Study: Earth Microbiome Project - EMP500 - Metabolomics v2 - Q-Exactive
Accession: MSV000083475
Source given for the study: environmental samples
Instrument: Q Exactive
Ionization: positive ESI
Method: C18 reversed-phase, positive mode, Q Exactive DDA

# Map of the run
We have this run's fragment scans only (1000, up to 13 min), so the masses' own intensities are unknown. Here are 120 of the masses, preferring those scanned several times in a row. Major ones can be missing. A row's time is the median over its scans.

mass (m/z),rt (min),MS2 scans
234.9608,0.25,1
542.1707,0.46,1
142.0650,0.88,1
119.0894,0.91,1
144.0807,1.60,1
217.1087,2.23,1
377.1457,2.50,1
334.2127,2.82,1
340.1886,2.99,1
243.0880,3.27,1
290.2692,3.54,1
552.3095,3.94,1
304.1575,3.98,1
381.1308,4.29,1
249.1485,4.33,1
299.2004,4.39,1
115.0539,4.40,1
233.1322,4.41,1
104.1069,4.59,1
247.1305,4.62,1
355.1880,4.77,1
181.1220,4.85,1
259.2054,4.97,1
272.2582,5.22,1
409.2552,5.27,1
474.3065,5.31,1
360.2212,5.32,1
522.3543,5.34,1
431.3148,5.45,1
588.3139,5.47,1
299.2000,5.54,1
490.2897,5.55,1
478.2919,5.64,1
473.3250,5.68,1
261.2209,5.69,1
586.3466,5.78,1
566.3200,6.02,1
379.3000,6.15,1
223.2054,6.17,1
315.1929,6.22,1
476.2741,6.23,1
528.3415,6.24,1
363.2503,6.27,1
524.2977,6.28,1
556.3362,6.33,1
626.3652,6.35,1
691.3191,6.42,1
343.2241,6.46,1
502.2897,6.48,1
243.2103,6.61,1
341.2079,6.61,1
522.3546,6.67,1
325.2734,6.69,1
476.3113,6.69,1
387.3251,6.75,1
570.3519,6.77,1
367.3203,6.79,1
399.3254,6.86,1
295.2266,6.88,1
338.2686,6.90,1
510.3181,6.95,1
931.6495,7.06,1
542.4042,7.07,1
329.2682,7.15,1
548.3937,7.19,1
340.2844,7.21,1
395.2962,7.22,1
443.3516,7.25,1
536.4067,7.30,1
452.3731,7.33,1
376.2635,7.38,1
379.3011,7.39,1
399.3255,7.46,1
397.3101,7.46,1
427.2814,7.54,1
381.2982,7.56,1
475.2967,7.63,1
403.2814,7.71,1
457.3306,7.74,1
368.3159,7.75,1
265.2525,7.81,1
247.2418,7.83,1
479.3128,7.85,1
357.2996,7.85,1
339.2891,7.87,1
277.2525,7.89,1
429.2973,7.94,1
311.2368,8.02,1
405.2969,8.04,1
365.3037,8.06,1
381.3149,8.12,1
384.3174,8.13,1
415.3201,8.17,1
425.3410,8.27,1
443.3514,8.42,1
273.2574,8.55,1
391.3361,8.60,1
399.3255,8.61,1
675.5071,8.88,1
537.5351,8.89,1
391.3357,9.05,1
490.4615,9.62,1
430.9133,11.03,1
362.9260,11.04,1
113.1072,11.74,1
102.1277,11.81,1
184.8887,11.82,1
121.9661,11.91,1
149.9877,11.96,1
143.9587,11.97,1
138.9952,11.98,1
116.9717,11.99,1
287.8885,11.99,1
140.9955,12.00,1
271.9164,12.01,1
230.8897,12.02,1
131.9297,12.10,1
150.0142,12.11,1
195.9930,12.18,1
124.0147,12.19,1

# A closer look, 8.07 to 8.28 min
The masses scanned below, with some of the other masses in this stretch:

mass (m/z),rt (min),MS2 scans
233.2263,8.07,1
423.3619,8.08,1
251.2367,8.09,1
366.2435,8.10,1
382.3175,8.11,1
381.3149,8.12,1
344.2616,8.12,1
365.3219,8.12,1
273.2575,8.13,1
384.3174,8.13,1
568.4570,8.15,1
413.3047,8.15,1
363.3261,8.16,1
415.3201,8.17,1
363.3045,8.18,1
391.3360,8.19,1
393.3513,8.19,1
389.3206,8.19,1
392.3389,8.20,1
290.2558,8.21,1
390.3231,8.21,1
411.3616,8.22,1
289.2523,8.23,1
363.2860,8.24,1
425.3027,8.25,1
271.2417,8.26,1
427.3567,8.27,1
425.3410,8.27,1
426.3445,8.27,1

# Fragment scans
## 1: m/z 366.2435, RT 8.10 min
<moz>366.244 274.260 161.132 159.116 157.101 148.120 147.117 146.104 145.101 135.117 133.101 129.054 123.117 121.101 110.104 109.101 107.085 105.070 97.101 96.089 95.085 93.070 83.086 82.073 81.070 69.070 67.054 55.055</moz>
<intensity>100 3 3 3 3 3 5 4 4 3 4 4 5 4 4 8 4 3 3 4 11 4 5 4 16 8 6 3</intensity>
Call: Low-mass fragments fit 161.132 C12H17+, 157.101 C12H13+, 147.117 C11H15+, 135.117 C10H15+, 133.101 C10H13+, 123.117 C9H15+, 121.101 C9H13+, 109.101 C8H13+, 107.085 C8H11+, 105.070 C8H9+, 97.101 C7H13+, 95.085 C7H11+, 93.070 C7H9+, 83.086 C6H11+, 81.070 C6H9+, 69.070 C5H9+, 67.054 C5H7+, 55.055 C4H7+.

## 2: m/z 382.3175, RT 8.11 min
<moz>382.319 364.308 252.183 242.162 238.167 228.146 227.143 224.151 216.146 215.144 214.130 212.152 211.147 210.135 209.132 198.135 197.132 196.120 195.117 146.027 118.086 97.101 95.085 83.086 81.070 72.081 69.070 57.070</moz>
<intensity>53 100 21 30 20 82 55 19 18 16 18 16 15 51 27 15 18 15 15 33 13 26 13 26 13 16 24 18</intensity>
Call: Tentative composition C27H41O+. What was isolated is the M+1 isotope of that ion.

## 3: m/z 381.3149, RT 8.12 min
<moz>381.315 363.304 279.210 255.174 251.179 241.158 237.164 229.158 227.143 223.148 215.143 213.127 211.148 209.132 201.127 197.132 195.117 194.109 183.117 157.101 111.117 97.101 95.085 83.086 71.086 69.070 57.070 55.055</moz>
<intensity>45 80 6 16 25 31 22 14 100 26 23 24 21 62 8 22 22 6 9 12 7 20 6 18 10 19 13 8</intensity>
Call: The ion is C27H41O+.
Fragment ions:
- 55.055 = C4H7+
- 57.070 = C4H9+
- 69.070 = C5H9+
- 71.086 = C5H11+
- 83.086 = C6H11+
- 95.085 = C7H11+
- 97.101 = C7H13+
- 111.117 = C8H15+
- 157.101 = C12H13+
- 183.117 = C14H15+
- 195.117 = C15H15+
- 197.132 = C15H17+
- 201.127 = C14H17O+
- 209.132 = C16H17+
- 211.148 = C16H19+
- 213.127 = C15H17O+
- 215.143 = C15H19O+
- 223.148 = C17H19+
- 227.143 = C16H19O+
- 229.158 = C16H21O+
- 237.164 = C18H21+
- 241.158 = C17H21O+
- 251.179 = C19H23+
- 255.174 = C18H23O+
- 279.210 = C21H27+
- 363.304 = C27H39+
- 381.315 = precursor

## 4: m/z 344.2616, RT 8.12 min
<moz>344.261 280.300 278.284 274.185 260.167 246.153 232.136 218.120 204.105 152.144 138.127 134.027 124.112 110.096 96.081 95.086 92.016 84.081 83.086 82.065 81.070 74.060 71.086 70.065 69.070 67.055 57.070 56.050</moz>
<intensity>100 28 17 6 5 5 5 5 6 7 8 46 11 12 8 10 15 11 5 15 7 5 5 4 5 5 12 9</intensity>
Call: Ranked ion formulas (unconfirmed): C19H38NO2S+ 0.33. Low-mass fragments fit 152.144 C10H18N+, 138.127 C9H16N+, 124.112 C8H14N+, 110.096 C7H12N+, 96.081 C6H10N+, 95.086 C7H11+, 84.081 C5H10N+, 83.086 C6H11+, 82.065 C5H8N+, 81.070 C6H9+, 74.060 C3H8NO+, 70.065 C4H8N+, 69.070 C5H9+, 57.070 C4H9+.

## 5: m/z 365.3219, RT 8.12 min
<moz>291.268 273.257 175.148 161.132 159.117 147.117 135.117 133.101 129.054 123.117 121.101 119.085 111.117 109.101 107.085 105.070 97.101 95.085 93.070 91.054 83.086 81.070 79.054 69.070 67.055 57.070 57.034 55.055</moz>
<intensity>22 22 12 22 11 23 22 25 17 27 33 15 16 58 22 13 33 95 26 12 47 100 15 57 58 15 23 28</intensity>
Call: Low-mass fragments fit 161.132 C12H17+, 159.117 C12H15+, 147.117 C11H15+, 135.117 C10H15+, 133.101 C10H13+, 129.054 C6H9O3+, 123.117 C9H15+, 121.101 C9H13+, 119.085 C9H11+, 111.117 C8H15+, 109.101 C8H13+, 107.085 C8H11+, 105.070 C8H9+, 97.101 C7H13+, 95.085 C7H11+, 93.070 C7H9+, 91.054 C7H7+, 83.086 C6H11+, 81.070 C6H9+, 79.054 C6H7+, 69.070 C5H9+, 67.055 C5H7+.

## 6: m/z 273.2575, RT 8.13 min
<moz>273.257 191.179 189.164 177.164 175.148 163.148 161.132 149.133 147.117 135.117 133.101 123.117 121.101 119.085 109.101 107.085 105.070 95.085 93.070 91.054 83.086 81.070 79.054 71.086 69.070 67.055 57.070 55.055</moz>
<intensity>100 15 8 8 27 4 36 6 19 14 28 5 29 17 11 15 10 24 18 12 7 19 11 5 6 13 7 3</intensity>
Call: The ion is C20H33+.
Fragment ions:
- 55.055 = C4H7+
- 57.070 = C4H9+
- 67.055 = C5H7+
- 69.070 = C5H9+
- 71.086 = C5H11+
- 79.054 = C6H7+
- 81.070 = C6H9+
- 83.086 = C6H11+
- 91.054 = C7H7+
- 93.070 = C7H9+
- 95.085 = C7H11+
- 105.070 = C8H9+
- 107.085 = C8H11+
- 109.101 = C8H13+
- 119.085 = C9H11+
- 121.101 = C9H13+
- 123.117 = C9H15+
- 133.101 = C10H13+
- 135.117 = C10H15+
- 147.117 = C11H15+
- 149.133 = C11H17+
- 161.132 = C12H17+
- 163.148 = C12H19+
- 175.148 = C13H19+
- 177.164 = C13H21+
- 189.164 = C14H21+
- 191.179 = C14H23+
- 273.257 = precursor

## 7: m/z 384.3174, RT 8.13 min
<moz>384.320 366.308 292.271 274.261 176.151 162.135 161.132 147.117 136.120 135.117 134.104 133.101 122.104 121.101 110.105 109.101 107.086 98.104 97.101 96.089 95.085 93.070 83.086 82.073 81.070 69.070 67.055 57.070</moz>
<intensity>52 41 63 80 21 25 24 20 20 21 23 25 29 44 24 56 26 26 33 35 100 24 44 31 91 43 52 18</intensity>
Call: Tentative composition C23H43O4+. What was isolated is the M+1 isotope of that ion.

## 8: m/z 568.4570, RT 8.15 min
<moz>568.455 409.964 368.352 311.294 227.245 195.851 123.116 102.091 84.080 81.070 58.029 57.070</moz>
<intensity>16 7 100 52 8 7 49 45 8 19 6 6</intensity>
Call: The ion is C33H62NO6+. Class: Fatty Acyls.
Fragment ions:
- 57.070 = C4H9+
- 58.029 = C2H4NO+
- 81.070 = C6H9+
- 84.080 = C5H10N+
- 102.091 = C5H12NO+
- 123.116 = C9H15+
- 311.294 = C20H39O2+
- 368.352 = C23H46NO2+
- 568.455 = precursor

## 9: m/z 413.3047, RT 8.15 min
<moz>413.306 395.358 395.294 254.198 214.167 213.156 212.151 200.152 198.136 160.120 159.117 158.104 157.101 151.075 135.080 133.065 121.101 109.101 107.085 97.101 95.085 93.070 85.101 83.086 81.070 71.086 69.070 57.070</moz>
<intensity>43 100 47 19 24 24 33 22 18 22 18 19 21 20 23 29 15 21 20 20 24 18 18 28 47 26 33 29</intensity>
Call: C27H41O3+; most likely C27H40O3 as [M+H]+. No structure assigned.
Possible structures for C27H40O3 [M+H]+ (probability):
- Calcipotriol, C=C1C(=CC=C2CCCC3(C)C2CCC3C(C)C=CC(O)C2CC2)CC(O)CC1O (0.35)
- not listed (0.65)
Fragment ions:
- 57.070 = C4H9+
- 69.070 = C5H9+
- 71.086 = C5H11+
- 81.070 = C6H9+
- 83.086 = C6H11+
- 85.101 = C6H13+
- 93.070 = C7H9+
- 95.085 = C7H11+
- 97.101 = C7H13+
- 107.085 = C8H11+
- 109.101 = C8H13+
- 121.101 = C9H13+
- 133.065 = C9H9O+
- 135.080 = C9H11O+
- 151.075 = C9H11O2+
- 157.101 = C12H13+
- 159.117 = C12H15+
- 395.294 = C27H39O2+
- 413.306 = precursor

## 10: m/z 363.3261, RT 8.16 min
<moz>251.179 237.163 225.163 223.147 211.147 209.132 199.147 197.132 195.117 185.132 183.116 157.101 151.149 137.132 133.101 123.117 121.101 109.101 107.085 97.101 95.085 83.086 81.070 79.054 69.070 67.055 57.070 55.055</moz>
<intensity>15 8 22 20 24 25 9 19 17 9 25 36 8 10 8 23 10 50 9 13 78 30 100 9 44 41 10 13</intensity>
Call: A weak lead: FA 24:2;O, C24H44O3, [M+H-H2O]+.
Fragment ions:
- 55.055 = C4H7+
- 57.070 = C4H9+
- 67.055 = C5H7+
- 69.070 = C5H9+
- 79.054 = C6H7+
- 81.070 = C6H9+
- 83.086 = C6H11+
- 95.085 = C7H11+
- 97.101 = C7H13+
- 107.085 = C8H11+
- 109.101 = C8H13+
- 121.101 = C9H13+
- 123.117 = C9H15+
- 133.101 = C10H13+
- 137.132 = C10H17+
- 151.149 = C11H19+
- 157.101 = C12H13+
- 185.132 = C14H17+
- 199.147 = C15H19+

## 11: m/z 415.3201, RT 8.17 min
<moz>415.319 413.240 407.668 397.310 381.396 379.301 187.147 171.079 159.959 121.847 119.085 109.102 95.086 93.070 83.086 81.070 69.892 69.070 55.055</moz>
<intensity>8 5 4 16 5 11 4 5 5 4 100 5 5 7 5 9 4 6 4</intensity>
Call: The ion is C27H43O3+. Class: Steroids and steroid derivatives.
Fragment ions:
- 69.070 = C5H9+
- 81.070 = C6H9+
- 83.086 = C6H11+
- 93.070 = C7H9+
- 95.086 = C7H11+
- 109.102 = C8H13+
- 119.085 = C9H11+
- 171.079 = C12H11O+
- 187.147 = C14H19+
- 397.310 = C27H41O2+
- 415.319 = precursor

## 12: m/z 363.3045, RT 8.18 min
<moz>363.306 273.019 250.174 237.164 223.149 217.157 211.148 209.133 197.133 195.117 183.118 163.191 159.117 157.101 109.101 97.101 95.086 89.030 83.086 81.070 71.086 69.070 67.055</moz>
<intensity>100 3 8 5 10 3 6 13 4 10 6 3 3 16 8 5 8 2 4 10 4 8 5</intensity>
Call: The ion is C27H39+.
Fragment ions:
- 67.055 = C5H7+
- 69.070 = C5H9+
- 71.086 = C5H11+
- 81.070 = C6H9+
- 83.086 = C6H11+
- 95.086 = C7H11+
- 97.101 = C7H13+
- 109.101 = C8H13+
- 157.101 = C12H13+
- 159.117 = C12H15+
- 195.117 = C15H15+
- 197.133 = C15H17+
- 209.133 = C16H17+
- 211.148 = C16H19+
- 237.164 = C18H21+
- 363.306 = precursor

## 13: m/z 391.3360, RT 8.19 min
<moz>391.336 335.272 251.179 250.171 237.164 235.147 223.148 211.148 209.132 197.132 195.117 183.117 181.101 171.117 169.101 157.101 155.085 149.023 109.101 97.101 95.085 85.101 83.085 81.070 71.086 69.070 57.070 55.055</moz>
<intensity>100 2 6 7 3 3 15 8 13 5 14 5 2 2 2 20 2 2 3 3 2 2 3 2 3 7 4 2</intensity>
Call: Tentative composition C29H43+.
Fragment ions:
- 55.055 = C4H7+
- 57.070 = C4H9+
- 69.070 = C5H9+
- 71.086 = C5H11+
- 81.070 = C6H9+
- 83.085 = C6H11+
- 85.101 = C6H13+
- 95.085 = C7H11+
- 97.101 = C7H13+
- 109.101 = C8H13+
- 155.085 = C12H11+
- 157.101 = C12H13+
- 169.101 = C13H13+
- 171.117 = C13H15+
- 181.101 = C14H13+
- 183.117 = C14H15+
- 195.117 = C15H15+
- 197.132 = C15H17+
- 209.132 = C16H17+
- 211.148 = C16H19+
- 223.148 = C17H19+
- 235.147 = C18H19+
- 237.164 = C18H21+
- 250.171 = C19H22+•
- 251.179 = C19H23+
- 335.272 = C25H35+
- 391.336 = precursor

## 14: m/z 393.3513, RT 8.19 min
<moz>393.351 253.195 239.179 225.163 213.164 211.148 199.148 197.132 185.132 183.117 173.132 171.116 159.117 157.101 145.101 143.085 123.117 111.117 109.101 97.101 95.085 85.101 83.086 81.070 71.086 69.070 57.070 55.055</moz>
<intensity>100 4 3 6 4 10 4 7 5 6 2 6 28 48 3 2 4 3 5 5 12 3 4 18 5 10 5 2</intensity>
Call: Tentative composition C29H45+. A better scan would help confirm this.
Fragment ions:
- 55.055 = C4H7+
- 57.070 = C4H9+
- 69.070 = C5H9+
- 71.086 = C5H11+
- 81.070 = C6H9+
- 83.086 = C6H11+
- 85.101 = C6H13+
- 95.085 = C7H11+
- 97.101 = C7H13+
- 109.101 = C8H13+
- 111.117 = C8H15+
- 123.117 = C9H15+
- 143.085 = C11H11+
- 145.101 = C11H13+
- 157.101 = C12H13+
- 159.117 = C12H15+
- 171.116 = C13H15+
- 173.132 = C13H17+
- 183.117 = C14H15+
- 185.132 = C14H17+
- 197.132 = C15H17+
- 199.148 = C15H19+
- 211.148 = C16H19+
- 213.164 = C16H21+
- 225.163 = C17H21+
- 239.179 = C18H23+
- 253.195 = C19H25+
- 393.351 = precursor

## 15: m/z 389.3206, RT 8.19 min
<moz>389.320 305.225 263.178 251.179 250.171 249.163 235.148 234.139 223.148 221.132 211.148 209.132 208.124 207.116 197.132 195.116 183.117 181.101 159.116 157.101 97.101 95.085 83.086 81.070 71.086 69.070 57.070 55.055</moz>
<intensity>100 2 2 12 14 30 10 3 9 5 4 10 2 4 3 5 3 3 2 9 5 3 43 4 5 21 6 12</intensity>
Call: Tentative composition C29H41+.
Fragment ions:
- 55.055 = C4H7+
- 57.070 = C4H9+
- 69.070 = C5H9+
- 71.086 = C5H11+
- 81.070 = C6H9+
- 83.086 = C6H11+
- 95.085 = C7H11+
- 97.101 = C7H13+
- 157.101 = C12H13+
- 159.116 = C12H15+
- 181.101 = C14H13+
- 183.117 = C14H15+
- 195.116 = C15H15+
- 197.132 = C15H17+
- 207.116 = C16H15+
- 209.132 = C16H17+
- 211.148 = C16H19+
- 221.132 = C17H17+
- 223.148 = C17H19+
- 235.148 = C18H19+
- 249.163 = C19H21+
- 250.171 = C19H22+•
- 251.179 = C19H23+
- 263.178 = C20H23+
- 389.320 = precursor

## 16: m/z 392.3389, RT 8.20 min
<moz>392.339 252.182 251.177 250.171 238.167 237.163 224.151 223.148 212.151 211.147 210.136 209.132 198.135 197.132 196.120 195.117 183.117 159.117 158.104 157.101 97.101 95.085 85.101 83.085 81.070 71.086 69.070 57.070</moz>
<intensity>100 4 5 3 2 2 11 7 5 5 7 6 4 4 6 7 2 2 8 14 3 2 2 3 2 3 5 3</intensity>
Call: Tentative composition C29H43+. What was isolated is the M+1 isotope of that ion.

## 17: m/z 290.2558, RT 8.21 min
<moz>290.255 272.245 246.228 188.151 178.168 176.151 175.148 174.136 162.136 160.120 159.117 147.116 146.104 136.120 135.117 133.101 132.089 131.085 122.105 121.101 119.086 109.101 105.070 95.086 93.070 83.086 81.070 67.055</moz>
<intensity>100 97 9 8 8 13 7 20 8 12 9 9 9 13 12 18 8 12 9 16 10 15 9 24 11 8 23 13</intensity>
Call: The ion is C20H33O+. What was isolated is the M+1 isotope of that ion.

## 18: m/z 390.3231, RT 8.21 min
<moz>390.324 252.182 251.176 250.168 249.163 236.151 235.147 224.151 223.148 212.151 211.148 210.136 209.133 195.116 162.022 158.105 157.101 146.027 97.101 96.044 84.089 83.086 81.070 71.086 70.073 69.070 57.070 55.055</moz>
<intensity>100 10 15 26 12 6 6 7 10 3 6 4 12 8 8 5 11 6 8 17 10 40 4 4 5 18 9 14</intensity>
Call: Tentative composition C29H41+. What was isolated is the M+1 isotope of that ion.

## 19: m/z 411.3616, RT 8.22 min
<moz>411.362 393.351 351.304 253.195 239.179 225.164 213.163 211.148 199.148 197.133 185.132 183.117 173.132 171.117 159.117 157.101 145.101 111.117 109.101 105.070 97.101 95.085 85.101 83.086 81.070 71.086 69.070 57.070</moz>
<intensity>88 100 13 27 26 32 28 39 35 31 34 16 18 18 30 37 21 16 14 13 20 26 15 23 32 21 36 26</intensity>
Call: The ion is C29H47O+.
Fragment ions:
- 57.070 = C4H9+
- 69.070 = C5H9+
- 71.086 = C5H11+
- 81.070 = C6H9+
- 83.086 = C6H11+
- 85.101 = C6H13+
- 95.085 = C7H11+
- 97.101 = C7H13+
- 105.070 = C8H9+
- 109.101 = C8H13+
- 111.117 = C8H15+
- 145.101 = C11H13+
- 157.101 = C12H13+
- 159.117 = C12H15+
- 171.117 = C13H15+
- 173.132 = C13H17+
- 183.117 = C14H15+
- 185.132 = C14H17+
- 197.133 = C15H17+
- 199.148 = C15H19+
- 211.148 = C16H19+
- 213.163 = C16H21+
- 225.164 = C17H21+
- 239.179 = C18H23+
- 253.195 = C19H25+
- 351.304 = C26H39+
- 393.351 = C29H45+
- 411.362 = precursor

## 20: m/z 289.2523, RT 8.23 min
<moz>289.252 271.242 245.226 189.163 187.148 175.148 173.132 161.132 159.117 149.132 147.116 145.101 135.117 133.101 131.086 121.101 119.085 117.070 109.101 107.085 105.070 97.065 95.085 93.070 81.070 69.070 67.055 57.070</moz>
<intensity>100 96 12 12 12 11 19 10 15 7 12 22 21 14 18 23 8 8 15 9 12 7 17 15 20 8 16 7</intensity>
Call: C20H33O+; most likely C20H34O2 as [M+H-H2O]+. No structure assigned. Class: Fatty Acyls.
Fragment ions:
- 57.070 = C4H9+
- 67.055 = C5H7+
- 69.070 = C5H9+
- 81.070 = C6H9+
- 93.070 = C7H9+
- 95.085 = C7H11+
- 97.065 = C6H9O+
- 105.070 = C8H9+
- 107.085 = C8H11+
- 109.101 = C8H13+
- 117.070 = C9H9+
- 119.085 = C9H11+
- 121.101 = C9H13+
- 131.086 = C10H11+
- 133.101 = C10H13+
- 135.117 = C10H15+
- 145.101 = C11H13+
- 147.116 = C11H15+
- 149.132 = C11H17+
- 159.117 = C12H15+
- 161.132 = C12H17+
- 173.132 = C13H17+
- 175.148 = C13H19+
- 187.148 = C14H19+
- 189.163 = C14H21+
- 245.226 = C18H29+
- 271.242 = C20H31+
- 289.252 = precursor

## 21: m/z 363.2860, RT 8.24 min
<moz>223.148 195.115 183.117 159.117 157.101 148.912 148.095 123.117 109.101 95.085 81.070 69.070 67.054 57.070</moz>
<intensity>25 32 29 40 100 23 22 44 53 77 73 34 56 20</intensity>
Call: Low-mass fragments fit 159.117 C12H15+, 157.101 C12H13+, 123.117 C9H15+, 109.101 C8H13+, 95.085 C7H11+, 81.070 C6H9+, 69.070 C5H9+, 67.054 C5H7+, 57.070 C4H9+.

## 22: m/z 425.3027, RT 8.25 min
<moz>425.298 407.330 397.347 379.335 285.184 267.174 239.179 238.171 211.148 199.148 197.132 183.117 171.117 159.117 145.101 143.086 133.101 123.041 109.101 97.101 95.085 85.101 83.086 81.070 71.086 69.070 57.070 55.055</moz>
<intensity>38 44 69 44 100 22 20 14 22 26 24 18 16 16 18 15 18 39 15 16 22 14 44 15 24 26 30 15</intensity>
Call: Low-mass fragments fit 171.117 C13H15+, 159.117 C12H15+, 145.101 C11H13+, 143.086 C11H11+, 133.101 C10H13+, 109.101 C8H13+, 97.101 C7H13+, 95.085 C7H11+, 85.101 C6H13+, 83.086 C6H11+, 81.070 C6H9+, 71.086 C5H11+, 69.070 C5H9+.

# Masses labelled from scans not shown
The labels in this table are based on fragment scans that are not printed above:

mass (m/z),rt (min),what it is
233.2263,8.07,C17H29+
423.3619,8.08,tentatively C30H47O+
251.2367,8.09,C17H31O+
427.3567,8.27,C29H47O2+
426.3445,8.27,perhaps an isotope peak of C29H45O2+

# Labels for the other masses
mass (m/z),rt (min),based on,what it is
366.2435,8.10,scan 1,not assigned
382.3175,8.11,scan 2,perhaps an isotope peak of C27H41O+
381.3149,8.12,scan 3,C27H41O+
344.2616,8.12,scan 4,not assigned
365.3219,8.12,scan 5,not assigned
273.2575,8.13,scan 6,C20H33+
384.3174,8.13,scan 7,perhaps an isotope peak of C23H43O4+
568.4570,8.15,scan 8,C33H62NO6+
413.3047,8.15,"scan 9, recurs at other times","probably C27H40O3 [M+H]+ (perhaps background, or a peak's tail)"
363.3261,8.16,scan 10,"tentatively FA 24:2;O, C24H44O3 [M+H-H2O]+"
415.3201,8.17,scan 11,C27H43O3+
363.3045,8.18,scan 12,C27H39+
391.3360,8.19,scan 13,tentatively C29H43+
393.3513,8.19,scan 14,tentatively C29H45+
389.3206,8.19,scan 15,tentatively C29H41+
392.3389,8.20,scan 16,perhaps an isotope peak of C29H43+
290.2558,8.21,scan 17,perhaps an isotope peak of C20H33O+
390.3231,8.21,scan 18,perhaps an isotope peak of C29H41+
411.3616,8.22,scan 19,C29H47O+
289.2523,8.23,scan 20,probably C20H34O2 [M+H-H2O]+
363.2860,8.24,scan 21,not assigned
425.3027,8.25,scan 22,not assigned
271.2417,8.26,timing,probably [M+H-2H2O]+ of the molecule that gives 289.2523 (C20H34O2)
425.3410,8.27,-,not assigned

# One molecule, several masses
- At 8.23 min, 2 masses probably come from one molecule, C20H34O2: 289.2523 [M+H-H2O]+ and 271.2417 [M+H-2H2O]+.